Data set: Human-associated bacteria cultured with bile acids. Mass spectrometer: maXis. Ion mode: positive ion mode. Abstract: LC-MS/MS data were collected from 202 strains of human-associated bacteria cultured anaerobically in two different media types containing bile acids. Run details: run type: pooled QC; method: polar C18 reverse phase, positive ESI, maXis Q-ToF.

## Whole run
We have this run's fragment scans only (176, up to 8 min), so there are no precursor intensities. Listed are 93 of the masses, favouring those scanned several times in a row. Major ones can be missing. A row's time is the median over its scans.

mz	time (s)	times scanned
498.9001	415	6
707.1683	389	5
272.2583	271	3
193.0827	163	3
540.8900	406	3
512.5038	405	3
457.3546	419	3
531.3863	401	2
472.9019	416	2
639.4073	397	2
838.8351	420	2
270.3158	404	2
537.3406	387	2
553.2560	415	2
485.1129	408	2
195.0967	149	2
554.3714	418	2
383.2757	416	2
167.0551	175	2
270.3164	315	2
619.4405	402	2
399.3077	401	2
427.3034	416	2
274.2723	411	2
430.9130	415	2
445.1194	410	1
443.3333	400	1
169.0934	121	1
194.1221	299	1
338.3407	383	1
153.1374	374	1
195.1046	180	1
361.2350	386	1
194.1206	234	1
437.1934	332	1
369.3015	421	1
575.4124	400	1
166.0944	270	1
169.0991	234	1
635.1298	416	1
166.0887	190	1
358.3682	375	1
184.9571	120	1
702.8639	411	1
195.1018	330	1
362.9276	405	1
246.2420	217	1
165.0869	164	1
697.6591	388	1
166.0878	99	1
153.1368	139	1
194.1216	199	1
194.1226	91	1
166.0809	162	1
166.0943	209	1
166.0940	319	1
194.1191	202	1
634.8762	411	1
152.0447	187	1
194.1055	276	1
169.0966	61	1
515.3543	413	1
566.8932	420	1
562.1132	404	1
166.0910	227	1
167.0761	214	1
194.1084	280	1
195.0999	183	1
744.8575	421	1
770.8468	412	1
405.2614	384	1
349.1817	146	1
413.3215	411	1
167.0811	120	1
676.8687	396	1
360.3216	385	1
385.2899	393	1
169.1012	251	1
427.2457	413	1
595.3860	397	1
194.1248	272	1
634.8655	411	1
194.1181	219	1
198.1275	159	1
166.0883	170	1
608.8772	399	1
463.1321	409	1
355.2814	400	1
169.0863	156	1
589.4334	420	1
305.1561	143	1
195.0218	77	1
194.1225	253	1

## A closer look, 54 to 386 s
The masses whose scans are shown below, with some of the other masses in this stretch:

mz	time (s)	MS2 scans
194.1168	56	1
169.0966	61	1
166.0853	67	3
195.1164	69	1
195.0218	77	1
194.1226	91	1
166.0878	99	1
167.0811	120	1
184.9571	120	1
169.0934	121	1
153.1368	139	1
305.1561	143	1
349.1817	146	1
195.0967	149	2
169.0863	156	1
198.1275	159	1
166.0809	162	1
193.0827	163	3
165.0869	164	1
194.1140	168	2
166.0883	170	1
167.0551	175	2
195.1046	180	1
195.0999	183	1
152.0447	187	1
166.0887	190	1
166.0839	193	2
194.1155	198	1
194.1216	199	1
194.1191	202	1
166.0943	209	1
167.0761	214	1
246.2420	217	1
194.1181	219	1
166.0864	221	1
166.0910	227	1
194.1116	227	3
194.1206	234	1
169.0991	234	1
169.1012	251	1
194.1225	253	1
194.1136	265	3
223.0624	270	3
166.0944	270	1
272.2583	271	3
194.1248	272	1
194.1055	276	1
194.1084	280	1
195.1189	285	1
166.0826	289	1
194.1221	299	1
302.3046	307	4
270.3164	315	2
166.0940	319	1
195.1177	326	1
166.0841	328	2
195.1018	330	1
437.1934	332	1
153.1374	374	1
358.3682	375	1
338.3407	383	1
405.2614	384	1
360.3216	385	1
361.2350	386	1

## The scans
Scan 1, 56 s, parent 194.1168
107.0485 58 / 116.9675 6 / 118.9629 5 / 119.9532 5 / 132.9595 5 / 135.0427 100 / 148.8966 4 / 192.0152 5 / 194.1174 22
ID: Composition C11H16NO2+; not identified further. This scan alone may not settle the call.

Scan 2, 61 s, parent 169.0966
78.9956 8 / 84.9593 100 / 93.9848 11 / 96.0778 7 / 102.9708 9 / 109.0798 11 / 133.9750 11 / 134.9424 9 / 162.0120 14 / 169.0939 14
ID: Best ion formula, uncertain: C8H13N2O2+. This scan alone may not settle the call. Much of the strong signal is not assigned to this ion.

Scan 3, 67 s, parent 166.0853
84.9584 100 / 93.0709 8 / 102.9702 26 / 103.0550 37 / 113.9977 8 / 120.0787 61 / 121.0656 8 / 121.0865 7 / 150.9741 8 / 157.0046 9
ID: Best ion formula, uncertain: C9H12NO2+. This scan alone may not settle the call. Much of the strong signal is not assigned to this ion.

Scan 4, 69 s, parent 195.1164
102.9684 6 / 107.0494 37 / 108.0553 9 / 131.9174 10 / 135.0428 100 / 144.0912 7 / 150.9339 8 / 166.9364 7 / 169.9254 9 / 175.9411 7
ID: No confident formula. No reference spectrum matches.

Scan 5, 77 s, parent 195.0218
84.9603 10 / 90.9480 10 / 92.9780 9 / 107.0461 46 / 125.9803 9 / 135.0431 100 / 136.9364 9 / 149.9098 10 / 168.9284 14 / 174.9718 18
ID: Likely inorganic or metal-containing ion. Estimated probability 0.65.

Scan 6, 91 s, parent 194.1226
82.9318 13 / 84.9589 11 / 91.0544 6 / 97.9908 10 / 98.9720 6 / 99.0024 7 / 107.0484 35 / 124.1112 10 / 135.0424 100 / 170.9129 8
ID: No confident formula. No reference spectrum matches.

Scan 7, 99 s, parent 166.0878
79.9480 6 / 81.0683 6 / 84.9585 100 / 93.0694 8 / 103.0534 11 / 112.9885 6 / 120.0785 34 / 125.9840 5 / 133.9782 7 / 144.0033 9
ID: No confident formula. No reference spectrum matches.

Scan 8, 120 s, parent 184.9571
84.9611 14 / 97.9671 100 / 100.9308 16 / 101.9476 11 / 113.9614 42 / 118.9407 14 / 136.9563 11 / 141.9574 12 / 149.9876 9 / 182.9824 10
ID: Likely inorganic or metal-containing ion. Estimated probability 0.65.

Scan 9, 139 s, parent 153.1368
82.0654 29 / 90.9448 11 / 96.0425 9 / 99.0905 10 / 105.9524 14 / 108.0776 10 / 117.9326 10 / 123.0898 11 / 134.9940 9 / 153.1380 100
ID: No confident formula. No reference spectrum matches.

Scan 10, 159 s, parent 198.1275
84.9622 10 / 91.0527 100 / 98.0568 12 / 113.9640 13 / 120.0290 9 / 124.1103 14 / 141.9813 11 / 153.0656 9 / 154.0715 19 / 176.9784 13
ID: Best ion formula, uncertain: C14H16N+. Much of the strong signal is not assigned to this ion.

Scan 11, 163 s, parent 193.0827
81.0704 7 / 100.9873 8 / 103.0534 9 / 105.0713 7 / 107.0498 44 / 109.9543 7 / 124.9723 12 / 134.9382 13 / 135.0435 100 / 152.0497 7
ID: Small ions: 81.0704 C6H9+. No confident formula. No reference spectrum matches.

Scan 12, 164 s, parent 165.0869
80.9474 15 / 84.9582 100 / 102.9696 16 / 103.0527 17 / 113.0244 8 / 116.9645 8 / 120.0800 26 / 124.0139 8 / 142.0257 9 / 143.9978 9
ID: Small ions: 120.0800 C8H10N+. Often a marker: 120.0800 (phenylalanine immonium); isomers are possible. No confident formula. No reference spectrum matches.

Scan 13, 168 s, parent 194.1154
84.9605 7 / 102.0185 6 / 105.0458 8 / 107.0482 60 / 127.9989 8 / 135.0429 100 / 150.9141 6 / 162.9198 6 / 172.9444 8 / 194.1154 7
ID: Precursor loses C3H9N to 135.0429. No confident formula. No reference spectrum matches.

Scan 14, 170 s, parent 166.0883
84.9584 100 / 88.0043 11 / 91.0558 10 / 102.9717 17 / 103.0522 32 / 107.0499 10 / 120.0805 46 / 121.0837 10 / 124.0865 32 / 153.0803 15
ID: Precursor loses C2H5NO2 to 91.0558. Small ions: 107.0499 C7H7O+. No confident formula. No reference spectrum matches.

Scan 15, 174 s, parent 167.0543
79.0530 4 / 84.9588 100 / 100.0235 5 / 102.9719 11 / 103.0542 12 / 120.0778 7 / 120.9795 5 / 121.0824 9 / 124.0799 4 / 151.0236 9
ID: Best ion formula, uncertain: C5H11O6+. This scan alone may not settle the call. Much of the strong signal is not assigned to this ion.

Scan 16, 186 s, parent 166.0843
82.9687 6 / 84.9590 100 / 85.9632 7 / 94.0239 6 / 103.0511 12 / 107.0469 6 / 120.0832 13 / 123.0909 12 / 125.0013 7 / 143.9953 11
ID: No confident formula. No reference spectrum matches.

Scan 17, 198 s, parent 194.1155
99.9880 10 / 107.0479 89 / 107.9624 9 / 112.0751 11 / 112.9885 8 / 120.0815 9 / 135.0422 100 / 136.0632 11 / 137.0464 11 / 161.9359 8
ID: Precursor loses C3H9N to 135.0422. Small ions: 120.0815 C8H10N+. No confident formula. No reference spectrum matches.

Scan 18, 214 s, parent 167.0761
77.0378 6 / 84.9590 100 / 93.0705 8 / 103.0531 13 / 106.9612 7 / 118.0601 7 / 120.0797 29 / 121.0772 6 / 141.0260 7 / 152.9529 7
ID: Small ions: 93.0705 C7H9+. No confident formula. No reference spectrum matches.

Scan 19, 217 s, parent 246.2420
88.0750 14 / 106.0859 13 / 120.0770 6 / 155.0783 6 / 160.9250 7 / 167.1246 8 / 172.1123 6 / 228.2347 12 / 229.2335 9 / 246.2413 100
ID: Best ion formula, uncertain: C14H32NO2+.

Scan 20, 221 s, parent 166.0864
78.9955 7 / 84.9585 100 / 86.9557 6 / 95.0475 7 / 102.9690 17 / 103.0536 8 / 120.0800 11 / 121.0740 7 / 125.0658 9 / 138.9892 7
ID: Composition C9H12NO2+; not identified further. Much of the strong signal is not assigned to this ion.

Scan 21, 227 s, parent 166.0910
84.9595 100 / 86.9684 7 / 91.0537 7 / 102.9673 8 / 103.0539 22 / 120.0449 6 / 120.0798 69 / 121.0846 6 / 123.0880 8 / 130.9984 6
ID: No confident formula. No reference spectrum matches.

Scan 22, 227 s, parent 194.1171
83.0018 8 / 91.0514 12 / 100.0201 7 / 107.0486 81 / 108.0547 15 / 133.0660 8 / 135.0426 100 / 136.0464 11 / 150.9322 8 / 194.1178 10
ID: Best ion formula, uncertain: C11H16NO2+. This scan alone may not settle the call.

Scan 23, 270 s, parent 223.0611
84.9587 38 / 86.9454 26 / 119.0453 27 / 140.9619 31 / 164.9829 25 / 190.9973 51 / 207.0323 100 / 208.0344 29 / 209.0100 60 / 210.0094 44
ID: No confident formula. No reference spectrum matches.

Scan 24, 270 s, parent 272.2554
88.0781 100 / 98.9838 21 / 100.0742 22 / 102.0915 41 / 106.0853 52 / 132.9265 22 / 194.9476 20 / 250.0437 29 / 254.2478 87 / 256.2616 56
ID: No confident formula. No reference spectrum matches.

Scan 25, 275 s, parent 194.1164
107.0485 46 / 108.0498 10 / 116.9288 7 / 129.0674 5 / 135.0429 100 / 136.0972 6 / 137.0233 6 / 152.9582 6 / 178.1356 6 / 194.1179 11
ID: Best ion formula, uncertain: C11H16NO2+. This scan alone may not settle the call.

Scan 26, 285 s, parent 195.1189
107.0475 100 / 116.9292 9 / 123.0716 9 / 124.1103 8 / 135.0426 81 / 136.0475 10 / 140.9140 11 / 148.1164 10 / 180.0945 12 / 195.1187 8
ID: No confident formula. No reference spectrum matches.

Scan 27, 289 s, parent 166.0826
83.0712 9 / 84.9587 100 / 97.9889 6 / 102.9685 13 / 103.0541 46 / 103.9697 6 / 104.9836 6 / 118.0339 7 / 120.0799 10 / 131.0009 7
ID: No confident formula. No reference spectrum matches.

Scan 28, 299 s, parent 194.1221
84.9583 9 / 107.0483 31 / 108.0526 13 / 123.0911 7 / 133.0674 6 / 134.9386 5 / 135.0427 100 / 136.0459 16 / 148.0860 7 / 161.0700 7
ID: No confident formula. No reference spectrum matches.

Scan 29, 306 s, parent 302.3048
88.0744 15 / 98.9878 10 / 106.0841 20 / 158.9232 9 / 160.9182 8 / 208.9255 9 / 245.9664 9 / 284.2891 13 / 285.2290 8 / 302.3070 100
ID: Best ion formula, uncertain: C18H40NO2+.

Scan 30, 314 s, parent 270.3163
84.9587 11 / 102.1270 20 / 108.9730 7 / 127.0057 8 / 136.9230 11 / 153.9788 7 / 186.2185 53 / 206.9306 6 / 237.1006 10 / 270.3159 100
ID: Best ion formula, uncertain: C18H40N+.

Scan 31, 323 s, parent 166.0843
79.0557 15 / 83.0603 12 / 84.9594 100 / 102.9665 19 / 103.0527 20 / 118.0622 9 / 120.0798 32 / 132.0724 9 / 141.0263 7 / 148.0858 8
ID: Precursor loses CH2O2 to 120.0798. Small ions: 120.0798 C8H10N+. Often a marker: 120.0798 (phenylalanine immonium); isomers are possible. No confident formula. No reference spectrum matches.

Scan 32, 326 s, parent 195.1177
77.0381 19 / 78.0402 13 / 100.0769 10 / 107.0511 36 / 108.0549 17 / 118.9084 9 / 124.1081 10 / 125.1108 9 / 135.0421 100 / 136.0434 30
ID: Small ions: 77.0381 C6H5+. No confident formula. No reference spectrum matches.

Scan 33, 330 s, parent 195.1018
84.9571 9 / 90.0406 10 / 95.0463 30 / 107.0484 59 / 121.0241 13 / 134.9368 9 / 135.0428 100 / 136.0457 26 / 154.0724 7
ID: Composition C11H15O3+; not identified further. This scan alone may not settle the call.

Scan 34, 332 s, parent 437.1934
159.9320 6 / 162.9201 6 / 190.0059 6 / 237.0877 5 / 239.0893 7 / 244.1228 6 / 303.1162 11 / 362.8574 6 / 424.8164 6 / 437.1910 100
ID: Best ion formula, uncertain: C24H30NaO6+. This scan alone may not settle the call.

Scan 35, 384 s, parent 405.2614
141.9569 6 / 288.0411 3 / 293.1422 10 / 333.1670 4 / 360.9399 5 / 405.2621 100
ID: Best ion formula, uncertain: C22H38NaO5+.

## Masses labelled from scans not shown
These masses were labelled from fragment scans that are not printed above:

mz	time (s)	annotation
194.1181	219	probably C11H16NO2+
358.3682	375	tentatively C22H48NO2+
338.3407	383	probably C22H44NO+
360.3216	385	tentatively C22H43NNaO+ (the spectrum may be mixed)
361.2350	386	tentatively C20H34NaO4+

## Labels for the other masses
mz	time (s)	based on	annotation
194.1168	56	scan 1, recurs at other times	probably C11H16NO2+ (perhaps background, or a peak's tail)
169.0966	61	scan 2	tentatively C8H13N2O2+ (the spectrum may be mixed)
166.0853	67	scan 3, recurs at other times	tentatively C9H12NO2+ (the spectrum may be mixed) (perhaps background, or a peak's tail)
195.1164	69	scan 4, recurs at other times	unassigned (perhaps background, or a peak's tail)
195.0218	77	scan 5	probably an inorganic or metal-containing ion
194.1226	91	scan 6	unassigned
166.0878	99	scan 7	unassigned
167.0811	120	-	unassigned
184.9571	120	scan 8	probably an inorganic or metal-containing ion
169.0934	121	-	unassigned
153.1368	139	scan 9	unassigned
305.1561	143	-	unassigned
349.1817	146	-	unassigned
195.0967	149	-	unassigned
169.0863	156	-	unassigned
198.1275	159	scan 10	tentatively C14H16N+ (the spectrum may be mixed)
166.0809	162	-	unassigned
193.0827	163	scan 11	unassigned
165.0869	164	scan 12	unassigned
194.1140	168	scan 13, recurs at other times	unassigned (perhaps background, or a peak's tail)
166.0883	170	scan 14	unassigned
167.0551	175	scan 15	tentatively C5H11O6+ (the spectrum may be mixed)
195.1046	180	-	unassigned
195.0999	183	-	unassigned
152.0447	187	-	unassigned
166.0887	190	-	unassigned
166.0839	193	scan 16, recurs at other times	unassigned (perhaps background, or a peak's tail)
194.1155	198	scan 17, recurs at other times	unassigned (perhaps background, or a peak's tail)
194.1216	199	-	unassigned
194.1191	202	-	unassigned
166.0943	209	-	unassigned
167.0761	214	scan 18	unassigned
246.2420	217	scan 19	tentatively C14H32NO2+
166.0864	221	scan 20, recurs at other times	probably C9H12NO2+ (the spectrum may be mixed) (perhaps background, or a peak's tail)
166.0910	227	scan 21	unassigned
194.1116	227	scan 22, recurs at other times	tentatively C11H16NO2+ (perhaps background, or a peak's tail)
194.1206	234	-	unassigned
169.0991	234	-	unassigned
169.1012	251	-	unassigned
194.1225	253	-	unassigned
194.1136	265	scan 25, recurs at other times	tentatively C11H16NO2+ (perhaps background, or a peak's tail)
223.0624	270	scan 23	unassigned
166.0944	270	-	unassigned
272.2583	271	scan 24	unassigned
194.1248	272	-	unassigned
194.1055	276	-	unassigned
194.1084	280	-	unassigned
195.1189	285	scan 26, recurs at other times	unassigned (perhaps background, or a peak's tail)
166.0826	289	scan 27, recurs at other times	unassigned (perhaps background, or a peak's tail)
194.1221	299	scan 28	unassigned
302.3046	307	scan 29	tentatively C18H40NO2+
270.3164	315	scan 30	tentatively C18H40N+
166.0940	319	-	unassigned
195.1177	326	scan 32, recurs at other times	unassigned (perhaps background, or a peak's tail)
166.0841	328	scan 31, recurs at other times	unassigned (perhaps background, or a peak's tail)
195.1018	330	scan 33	probably C11H15O3+
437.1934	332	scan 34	tentatively C24H30NaO6+
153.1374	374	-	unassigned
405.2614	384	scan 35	tentatively C22H38NaO5+